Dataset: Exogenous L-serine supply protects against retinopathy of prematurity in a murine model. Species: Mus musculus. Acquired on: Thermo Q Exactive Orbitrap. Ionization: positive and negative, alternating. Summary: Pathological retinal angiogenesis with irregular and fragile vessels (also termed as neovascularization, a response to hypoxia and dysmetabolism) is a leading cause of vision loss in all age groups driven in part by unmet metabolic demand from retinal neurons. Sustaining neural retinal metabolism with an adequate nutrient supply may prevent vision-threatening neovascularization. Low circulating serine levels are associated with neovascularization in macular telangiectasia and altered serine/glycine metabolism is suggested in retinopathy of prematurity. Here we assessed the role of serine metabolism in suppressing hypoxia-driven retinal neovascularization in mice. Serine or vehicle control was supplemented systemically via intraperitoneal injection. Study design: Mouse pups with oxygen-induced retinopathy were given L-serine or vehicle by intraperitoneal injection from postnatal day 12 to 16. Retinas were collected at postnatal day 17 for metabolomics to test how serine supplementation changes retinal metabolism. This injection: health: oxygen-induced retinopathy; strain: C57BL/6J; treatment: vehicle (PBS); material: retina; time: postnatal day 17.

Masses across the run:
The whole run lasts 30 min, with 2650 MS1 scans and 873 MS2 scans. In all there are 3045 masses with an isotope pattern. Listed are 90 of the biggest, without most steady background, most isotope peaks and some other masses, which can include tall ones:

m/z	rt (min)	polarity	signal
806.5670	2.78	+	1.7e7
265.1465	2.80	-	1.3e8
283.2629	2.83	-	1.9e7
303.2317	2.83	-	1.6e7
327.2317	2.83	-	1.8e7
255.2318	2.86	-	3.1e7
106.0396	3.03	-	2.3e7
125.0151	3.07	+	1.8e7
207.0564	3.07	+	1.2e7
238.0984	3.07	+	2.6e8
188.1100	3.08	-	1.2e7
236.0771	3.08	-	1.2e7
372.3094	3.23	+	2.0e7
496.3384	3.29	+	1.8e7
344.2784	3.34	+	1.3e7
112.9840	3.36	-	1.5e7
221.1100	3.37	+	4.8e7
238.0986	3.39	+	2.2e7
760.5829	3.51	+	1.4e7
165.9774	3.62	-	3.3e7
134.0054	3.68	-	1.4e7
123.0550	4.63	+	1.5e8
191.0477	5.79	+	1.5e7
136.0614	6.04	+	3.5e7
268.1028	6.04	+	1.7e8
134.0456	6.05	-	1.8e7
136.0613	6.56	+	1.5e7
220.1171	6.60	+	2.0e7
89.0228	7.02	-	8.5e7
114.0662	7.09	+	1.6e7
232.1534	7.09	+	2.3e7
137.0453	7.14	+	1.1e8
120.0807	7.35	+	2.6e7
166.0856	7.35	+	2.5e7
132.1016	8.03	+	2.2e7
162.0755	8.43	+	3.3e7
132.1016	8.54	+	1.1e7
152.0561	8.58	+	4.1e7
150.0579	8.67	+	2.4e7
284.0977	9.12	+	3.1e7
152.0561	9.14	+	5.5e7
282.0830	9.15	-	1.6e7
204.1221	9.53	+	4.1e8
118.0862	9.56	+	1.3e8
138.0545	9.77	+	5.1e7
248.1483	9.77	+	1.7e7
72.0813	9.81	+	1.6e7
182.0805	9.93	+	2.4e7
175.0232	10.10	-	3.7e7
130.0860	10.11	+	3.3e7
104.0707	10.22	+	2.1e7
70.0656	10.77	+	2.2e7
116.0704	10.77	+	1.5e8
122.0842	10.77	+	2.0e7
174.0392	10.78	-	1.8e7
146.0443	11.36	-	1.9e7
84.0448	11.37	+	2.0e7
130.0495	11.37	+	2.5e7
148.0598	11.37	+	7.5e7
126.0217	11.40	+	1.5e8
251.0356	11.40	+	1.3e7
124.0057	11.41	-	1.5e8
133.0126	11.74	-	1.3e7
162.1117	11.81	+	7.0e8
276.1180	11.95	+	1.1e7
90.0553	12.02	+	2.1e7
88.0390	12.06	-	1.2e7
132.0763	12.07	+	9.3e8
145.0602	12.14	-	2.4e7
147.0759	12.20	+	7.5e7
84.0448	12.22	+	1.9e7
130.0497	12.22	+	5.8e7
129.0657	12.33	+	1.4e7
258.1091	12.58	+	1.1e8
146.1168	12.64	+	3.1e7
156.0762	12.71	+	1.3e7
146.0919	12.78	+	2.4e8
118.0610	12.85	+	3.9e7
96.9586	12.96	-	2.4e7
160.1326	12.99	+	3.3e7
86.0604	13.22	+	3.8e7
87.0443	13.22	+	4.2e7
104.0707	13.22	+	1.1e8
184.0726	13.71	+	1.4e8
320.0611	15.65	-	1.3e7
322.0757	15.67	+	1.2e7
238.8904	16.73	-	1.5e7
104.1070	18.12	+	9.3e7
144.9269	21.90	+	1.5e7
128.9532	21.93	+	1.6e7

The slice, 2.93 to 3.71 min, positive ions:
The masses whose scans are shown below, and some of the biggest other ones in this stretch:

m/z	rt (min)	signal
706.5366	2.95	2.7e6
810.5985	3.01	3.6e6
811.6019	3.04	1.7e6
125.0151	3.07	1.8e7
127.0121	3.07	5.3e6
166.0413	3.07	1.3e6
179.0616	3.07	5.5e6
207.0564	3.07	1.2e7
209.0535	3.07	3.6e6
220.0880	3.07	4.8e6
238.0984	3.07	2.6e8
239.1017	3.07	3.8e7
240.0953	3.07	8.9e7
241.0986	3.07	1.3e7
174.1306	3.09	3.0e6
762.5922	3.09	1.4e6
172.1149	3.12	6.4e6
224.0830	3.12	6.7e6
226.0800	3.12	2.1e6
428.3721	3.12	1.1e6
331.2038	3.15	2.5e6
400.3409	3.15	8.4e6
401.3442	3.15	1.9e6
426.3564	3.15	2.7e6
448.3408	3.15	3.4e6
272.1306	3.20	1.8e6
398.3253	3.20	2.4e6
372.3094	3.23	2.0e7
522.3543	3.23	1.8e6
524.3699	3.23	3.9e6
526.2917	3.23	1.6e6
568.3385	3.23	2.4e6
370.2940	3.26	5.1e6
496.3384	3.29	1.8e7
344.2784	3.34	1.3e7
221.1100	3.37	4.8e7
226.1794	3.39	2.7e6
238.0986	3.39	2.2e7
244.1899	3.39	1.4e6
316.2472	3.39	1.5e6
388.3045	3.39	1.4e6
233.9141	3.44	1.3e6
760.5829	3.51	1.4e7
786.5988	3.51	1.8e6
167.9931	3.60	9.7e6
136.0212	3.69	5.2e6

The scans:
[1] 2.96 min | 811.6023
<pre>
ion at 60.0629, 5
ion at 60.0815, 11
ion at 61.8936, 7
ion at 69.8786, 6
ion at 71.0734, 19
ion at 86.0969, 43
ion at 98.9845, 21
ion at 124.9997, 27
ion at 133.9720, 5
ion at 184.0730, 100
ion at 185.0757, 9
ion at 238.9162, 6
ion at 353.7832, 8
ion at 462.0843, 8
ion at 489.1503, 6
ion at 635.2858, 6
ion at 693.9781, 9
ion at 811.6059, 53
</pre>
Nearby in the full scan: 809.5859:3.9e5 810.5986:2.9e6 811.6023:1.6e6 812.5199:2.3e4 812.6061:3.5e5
Probably PC 38:4, C46H84NO8P, as [M+H]+. The selected precursor is its M+1 isotope peak. Estimated probability 0.88.

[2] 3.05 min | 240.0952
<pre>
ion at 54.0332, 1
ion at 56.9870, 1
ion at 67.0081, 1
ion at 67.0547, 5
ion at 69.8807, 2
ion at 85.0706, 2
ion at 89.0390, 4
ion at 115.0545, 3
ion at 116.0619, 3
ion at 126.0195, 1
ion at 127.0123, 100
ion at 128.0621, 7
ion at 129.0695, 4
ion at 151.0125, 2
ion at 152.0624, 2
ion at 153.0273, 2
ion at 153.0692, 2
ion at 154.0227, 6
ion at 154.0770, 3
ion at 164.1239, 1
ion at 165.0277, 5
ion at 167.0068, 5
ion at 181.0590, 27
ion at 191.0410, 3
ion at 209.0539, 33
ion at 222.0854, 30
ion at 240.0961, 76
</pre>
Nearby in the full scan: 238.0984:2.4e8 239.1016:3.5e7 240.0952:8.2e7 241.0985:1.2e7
The ion is C13H17ClNO+. The selected precursor is its M+2 isotope peak.

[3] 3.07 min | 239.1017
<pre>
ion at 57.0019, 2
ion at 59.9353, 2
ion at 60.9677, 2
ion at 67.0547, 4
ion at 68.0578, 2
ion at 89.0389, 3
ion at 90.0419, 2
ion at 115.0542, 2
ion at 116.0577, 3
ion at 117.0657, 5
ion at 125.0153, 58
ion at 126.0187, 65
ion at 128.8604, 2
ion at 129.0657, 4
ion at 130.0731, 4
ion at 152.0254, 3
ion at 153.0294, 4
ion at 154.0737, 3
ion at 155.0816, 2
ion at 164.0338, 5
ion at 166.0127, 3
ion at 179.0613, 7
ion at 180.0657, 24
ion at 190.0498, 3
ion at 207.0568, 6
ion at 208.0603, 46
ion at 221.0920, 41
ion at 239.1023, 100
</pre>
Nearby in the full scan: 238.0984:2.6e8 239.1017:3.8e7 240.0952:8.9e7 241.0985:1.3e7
The ion is C13H17ClNO+. The selected precursor is its M+1 isotope peak.

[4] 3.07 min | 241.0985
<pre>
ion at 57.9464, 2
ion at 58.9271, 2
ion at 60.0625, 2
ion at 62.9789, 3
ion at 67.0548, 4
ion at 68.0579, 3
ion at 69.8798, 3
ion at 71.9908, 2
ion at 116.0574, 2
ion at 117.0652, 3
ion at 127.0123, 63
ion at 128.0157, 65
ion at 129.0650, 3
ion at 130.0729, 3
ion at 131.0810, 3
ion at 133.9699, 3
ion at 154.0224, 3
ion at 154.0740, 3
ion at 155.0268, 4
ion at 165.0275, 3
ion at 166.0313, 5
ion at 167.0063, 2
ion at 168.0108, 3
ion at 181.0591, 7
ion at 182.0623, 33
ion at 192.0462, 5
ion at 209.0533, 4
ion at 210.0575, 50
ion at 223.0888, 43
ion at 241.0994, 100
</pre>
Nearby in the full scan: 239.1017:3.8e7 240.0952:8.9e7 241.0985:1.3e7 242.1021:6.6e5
Likely iron adduct ion: FeC10H21N2O+. Estimated probability 0.90.

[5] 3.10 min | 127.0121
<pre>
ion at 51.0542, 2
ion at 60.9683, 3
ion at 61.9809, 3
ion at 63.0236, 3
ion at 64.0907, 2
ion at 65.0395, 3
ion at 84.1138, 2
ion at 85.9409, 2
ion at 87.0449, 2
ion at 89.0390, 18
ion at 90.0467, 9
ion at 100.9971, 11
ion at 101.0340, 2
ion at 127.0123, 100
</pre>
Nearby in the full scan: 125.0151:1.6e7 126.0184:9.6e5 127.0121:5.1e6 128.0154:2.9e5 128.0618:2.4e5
Unknown.

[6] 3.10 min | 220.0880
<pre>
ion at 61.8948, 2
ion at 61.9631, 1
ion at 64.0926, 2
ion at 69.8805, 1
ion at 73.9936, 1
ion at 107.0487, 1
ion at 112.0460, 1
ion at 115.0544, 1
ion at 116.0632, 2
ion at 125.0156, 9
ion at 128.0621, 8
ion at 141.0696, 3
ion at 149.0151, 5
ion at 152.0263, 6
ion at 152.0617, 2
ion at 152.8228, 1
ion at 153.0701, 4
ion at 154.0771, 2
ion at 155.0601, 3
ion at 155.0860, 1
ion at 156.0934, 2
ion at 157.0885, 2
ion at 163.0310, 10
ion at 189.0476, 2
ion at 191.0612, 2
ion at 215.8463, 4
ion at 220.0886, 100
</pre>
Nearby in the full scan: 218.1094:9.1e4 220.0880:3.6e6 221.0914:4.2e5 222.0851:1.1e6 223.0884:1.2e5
The ion is C13H15ClN+. Estimated probability 0.98.
Peak assignments: 115.0544 C9H7+ loss of C4H8ClN | 125.0156 C7H6Cl+ loss of C6H9N | 128.0621 C10H8+• | 141.0696 C11H9+ loss of C2H6ClN | 149.0151 C9H6Cl+ loss of C4H9N | 152.0263 C8H7ClN+ loss of C5H8 | 154.0771 C12H10+• | 155.0860 C12H11+ loss of CH4ClN | 156.0934 C12H12+• | 157.0885 C11H11N+• | 163.0310 C10H8Cl+ loss of C3H7N | 189.0476 C12H10Cl+ loss of CH5N | 220.0886 C13H15ClN+ (precursor)

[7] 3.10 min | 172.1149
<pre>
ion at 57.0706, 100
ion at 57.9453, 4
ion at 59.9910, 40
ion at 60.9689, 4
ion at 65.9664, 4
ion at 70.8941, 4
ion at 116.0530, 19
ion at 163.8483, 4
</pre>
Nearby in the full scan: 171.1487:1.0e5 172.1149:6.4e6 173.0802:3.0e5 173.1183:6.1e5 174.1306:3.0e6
C9H18NS+; most likely C9H17NS as [M+H]+. No structure assigned. Estimated probability 0.94.
Ranked candidates for C9H17NS [M+H]+: 2-isothiocyanato-2,4,4-trimethylpentane, CC(C)(C)CC(C)(C)N=C=S, p=11% | CC(C)CCCCCN=C=S (in silico), p=5% | 1-isothiocyanato-2,4,4-trimethylpentane, CC(CN=C=S)CC(C)(C)C, p=5% | something else, p=79%
Peak assignments: 57.0706 C4H9+ loss of C5H9NS | 59.9910 CH2NS+ loss of C8H16 | 116.0530 C5H10NS+ loss of C4H8

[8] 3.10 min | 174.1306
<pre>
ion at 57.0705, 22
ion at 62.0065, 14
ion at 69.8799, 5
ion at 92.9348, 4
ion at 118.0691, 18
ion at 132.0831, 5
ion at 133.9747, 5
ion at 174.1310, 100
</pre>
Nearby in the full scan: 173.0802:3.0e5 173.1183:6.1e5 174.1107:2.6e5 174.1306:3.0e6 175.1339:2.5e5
C9H20NS+; most likely C9H19NS as [M+H]+. No structure assigned. Estimated probability 0.90.
Ranked candidates for C9H19NS [M+H]+: N,N-dibutylmethanethioamide, CCCCN(C=S)CCCC, p=22% | something else, p=78%
Peak assignments: 57.0705 C4H9+ loss of C5H11NS | 62.0065 CH4NS+ loss of C8H16 | 118.0691 C5H12NS+ loss of C4H8 | 174.1310 C9H20NS+ (precursor)

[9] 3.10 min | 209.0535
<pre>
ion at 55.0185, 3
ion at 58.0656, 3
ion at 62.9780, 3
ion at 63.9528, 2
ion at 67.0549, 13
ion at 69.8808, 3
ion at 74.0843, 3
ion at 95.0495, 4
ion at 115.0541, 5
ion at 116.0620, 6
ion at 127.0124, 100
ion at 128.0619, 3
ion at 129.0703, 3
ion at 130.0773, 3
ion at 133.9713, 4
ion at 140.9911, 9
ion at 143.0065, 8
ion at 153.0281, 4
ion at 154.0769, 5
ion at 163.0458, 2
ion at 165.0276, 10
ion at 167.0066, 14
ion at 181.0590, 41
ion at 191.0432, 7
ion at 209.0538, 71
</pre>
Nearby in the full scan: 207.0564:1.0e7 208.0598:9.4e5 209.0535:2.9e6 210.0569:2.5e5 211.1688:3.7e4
The ion is C12H12ClO+. The selected precursor is its M+2 isotope peak.

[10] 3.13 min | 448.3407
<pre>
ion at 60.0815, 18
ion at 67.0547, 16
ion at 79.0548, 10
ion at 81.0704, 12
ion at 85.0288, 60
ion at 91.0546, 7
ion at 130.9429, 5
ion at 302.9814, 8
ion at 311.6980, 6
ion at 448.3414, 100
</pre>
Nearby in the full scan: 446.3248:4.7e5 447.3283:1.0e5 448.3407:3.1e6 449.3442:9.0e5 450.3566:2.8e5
[M+H]+ of C27H45NO4. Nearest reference: CAR 20:4; the fit is partial. The chain is known only by its carbons and double bonds.
Peak assignments: 60.0815 C3H10N+ | 67.0547 C5H7+ | 79.0548 C6H7+ | 81.0704 C6H9+ | 85.0288 C4H5O2+ | 91.0546 C7H7+ | 448.3414 C27H46NO4+ (precursor)

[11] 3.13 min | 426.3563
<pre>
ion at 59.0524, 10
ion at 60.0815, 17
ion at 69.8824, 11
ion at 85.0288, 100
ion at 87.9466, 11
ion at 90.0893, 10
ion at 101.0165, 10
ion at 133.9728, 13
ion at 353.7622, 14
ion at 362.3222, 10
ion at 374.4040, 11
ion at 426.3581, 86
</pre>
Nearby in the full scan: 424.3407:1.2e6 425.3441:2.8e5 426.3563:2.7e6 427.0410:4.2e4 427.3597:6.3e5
Tentative composition C25H48NO4+. Estimated probability 0.78.
Peak assignments: 60.0815 C3H10N+ | 85.0288 C4H5O2+ | 426.3581 C25H48NO4+ (precursor)

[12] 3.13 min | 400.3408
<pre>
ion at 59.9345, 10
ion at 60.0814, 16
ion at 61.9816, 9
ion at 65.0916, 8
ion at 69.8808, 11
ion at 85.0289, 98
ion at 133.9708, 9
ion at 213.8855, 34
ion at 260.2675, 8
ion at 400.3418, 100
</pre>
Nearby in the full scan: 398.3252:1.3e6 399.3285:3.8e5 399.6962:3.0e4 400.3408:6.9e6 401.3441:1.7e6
The ion is C23H46NO4+. Estimated probability 1.00.
Peak assignments: 60.0814 C3H10N+ | 85.0289 C4H5O2+ | 400.3418 C23H46NO4+ (precursor)

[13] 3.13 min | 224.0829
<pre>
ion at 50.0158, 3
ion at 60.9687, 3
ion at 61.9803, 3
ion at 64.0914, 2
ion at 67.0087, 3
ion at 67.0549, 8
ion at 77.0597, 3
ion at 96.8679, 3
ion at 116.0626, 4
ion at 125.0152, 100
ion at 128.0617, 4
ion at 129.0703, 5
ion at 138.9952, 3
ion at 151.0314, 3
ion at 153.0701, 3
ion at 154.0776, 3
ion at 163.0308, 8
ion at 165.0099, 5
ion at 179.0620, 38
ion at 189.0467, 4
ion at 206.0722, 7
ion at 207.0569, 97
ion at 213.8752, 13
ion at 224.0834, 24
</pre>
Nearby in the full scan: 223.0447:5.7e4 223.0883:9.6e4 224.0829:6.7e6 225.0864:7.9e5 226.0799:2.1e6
The ion is C12H15ClNO+. Estimated probability 1.00. Likely class: Benzene and substituted derivatives.
Peak assignments: 67.0549 C5H7+ loss of C7H8ClNO | 125.0152 C7H6Cl+ loss of C5H9NO | 129.0703 C10H9+ loss of C2H6ClNO | 163.0308 C10H8Cl+ loss of C2H7NO | 165.0099 C9H6ClO+ loss of C3H9N | 179.0620 C11H12Cl+ loss of CH3NO | 189.0467 C12H10Cl+ loss of H2O + NH3 | 207.0569 C12H12ClO+ loss of NH3 | 224.0834 C12H15ClNO+ (precursor)

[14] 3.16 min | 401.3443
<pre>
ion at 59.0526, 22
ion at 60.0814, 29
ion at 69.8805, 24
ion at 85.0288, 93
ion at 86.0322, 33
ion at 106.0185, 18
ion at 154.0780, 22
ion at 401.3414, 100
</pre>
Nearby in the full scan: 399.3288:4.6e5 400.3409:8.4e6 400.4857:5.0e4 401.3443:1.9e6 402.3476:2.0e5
Tentative composition C23H46NO4+. The selected precursor is its M+1 isotope peak. Estimated probability 0.75.

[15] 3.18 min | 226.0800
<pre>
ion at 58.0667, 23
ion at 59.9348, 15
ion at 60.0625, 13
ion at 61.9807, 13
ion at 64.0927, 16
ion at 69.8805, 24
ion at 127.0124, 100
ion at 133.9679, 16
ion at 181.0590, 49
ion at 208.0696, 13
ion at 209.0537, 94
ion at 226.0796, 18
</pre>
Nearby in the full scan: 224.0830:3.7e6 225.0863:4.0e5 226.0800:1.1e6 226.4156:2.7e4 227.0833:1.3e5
The ion is C12H15ClNO+. The selected precursor is its M+2 isotope peak.

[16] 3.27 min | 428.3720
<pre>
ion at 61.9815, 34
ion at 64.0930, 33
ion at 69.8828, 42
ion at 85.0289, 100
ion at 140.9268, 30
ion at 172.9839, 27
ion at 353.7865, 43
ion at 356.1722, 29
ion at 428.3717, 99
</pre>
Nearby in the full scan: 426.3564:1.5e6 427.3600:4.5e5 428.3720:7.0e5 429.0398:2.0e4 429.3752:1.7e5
Tentative composition C25H50NO4+. Much of the strong signal is not assigned to this ion.

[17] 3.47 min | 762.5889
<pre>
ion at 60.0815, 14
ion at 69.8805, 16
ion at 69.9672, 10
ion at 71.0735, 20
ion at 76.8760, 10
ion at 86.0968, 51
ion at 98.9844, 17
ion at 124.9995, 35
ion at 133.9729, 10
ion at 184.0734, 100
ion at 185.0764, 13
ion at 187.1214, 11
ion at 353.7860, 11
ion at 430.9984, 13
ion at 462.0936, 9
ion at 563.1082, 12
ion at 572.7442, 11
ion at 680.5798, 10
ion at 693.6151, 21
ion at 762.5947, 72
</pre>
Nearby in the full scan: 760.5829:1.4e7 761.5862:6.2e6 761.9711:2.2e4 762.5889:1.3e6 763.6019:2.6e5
C42H83NO8P+; most likely C42H82NO8P as [M+H]+. No structure assigned. The selected precursor is its M+2 isotope peak. Estimated probability 0.76.

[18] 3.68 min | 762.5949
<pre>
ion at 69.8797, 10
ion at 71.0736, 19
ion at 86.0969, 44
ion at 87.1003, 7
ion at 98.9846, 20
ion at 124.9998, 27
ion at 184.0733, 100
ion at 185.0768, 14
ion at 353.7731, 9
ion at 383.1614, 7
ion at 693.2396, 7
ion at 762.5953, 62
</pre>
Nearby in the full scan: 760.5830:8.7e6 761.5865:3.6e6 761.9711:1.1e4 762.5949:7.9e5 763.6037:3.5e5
phosphatidylcholine; PC 34:0; C42H84NO8P; [M+H]+.
Peak assignments: 86.0969 C5H12N+ | 98.9846 H4O4P+ | 124.9998 C2H6O4P+ | 184.0733 C5H15NO4P+ | 762.5953 C42H85NO8P+ (precursor)

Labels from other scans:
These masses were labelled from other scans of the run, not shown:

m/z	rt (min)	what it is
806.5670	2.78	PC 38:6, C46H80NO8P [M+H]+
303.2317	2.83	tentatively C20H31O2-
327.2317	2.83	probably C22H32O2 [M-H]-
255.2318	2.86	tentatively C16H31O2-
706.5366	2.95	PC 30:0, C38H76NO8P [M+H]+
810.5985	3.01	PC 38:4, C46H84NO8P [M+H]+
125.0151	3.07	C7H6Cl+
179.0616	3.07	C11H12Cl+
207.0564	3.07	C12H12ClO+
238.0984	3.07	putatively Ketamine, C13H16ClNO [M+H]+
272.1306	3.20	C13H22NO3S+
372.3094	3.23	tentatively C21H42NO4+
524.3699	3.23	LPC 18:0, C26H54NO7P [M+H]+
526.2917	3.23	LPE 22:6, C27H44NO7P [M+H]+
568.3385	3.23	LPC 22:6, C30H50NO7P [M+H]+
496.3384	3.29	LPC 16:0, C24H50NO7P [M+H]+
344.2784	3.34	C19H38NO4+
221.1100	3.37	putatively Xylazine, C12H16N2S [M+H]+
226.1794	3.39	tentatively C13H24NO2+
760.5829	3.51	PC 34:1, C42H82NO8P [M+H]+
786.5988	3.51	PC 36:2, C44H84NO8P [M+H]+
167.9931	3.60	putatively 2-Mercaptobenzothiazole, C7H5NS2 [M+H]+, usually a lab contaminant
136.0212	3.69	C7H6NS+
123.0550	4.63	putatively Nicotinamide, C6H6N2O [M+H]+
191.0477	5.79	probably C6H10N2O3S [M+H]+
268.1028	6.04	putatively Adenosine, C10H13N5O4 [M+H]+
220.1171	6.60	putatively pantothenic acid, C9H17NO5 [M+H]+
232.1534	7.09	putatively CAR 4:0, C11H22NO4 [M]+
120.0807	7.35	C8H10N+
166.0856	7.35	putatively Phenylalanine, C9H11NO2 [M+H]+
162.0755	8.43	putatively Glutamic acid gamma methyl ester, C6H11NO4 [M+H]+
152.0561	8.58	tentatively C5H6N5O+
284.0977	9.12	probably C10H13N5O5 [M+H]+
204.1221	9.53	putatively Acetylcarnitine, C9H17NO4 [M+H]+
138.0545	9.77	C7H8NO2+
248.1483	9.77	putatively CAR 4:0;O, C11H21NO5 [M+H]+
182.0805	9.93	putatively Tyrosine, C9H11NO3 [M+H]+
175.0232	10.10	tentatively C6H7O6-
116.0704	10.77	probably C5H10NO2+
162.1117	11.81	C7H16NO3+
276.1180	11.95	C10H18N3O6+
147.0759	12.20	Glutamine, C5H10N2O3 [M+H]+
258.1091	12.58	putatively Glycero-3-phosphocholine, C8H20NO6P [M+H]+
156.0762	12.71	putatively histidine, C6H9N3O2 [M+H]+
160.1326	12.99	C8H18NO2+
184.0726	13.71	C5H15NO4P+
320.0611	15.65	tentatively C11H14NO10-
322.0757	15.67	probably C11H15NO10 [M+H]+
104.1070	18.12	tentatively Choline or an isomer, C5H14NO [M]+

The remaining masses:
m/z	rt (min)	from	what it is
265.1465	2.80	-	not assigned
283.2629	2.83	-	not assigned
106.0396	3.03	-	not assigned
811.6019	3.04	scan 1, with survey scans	probably an isotope peak of 810.5985
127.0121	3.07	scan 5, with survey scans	probably an isotope peak of 125.0151
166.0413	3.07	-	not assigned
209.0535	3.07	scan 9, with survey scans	probably an isotope peak of 207.0564
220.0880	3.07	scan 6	C13H15ClN+
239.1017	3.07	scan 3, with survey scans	probably an isotope peak of 238.0984
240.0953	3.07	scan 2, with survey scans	probably an isotope peak of 238.0984
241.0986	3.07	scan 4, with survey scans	probably an isotope peak of 238.0984
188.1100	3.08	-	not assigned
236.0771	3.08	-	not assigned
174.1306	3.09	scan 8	probably C9H19NS [M+H]+
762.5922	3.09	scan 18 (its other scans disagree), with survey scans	probably an isotope peak of 760.5829, and not the ion that its scan alone suggests
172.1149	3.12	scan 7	probably C9H17NS [M+H]+
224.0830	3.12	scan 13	C12H15ClNO+
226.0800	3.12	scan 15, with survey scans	probably an isotope peak of 224.0830
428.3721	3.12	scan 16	tentatively C25H50NO4+ (the spectrum may be mixed)
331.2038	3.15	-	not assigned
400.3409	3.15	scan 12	C23H46NO4+
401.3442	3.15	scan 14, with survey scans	probably an isotope peak of 400.3409
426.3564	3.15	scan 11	tentatively C25H48NO4+
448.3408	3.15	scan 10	tentatively CAR 20:4 or an isomer, C27H45NO4 [M+H]+
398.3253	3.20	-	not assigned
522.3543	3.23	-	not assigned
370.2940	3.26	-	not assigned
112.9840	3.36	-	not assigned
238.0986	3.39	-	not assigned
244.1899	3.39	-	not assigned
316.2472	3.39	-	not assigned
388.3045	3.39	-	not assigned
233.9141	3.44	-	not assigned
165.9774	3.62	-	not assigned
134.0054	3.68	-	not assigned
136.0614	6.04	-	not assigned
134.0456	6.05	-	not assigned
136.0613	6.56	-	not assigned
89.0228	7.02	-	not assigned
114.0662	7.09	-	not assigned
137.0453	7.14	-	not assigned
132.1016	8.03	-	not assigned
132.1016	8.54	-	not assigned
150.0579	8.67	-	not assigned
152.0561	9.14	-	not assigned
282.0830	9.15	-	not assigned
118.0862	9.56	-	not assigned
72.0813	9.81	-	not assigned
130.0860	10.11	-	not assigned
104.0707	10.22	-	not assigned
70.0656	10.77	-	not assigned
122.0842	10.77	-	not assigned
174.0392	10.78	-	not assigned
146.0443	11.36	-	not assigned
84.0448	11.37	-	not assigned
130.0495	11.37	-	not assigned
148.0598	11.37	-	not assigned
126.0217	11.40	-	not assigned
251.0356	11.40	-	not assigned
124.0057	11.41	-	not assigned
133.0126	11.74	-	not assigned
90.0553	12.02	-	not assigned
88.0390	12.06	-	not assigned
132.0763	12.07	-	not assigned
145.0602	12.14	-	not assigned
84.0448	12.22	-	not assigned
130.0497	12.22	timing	probably [M+H-NH3]+ of the molecule that gives 147.0759 (Glutamine)
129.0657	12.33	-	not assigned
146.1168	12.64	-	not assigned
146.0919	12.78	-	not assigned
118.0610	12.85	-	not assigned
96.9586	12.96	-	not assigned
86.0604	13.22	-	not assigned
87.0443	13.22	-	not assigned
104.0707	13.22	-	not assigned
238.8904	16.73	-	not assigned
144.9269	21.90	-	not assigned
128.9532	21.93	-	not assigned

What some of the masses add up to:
- At 12.20 min, 2 masses probably come from one molecule, Glutamine (C5H10N2O3): 147.0759 [M+H]+ and 130.0497 [M+H-NH3]+.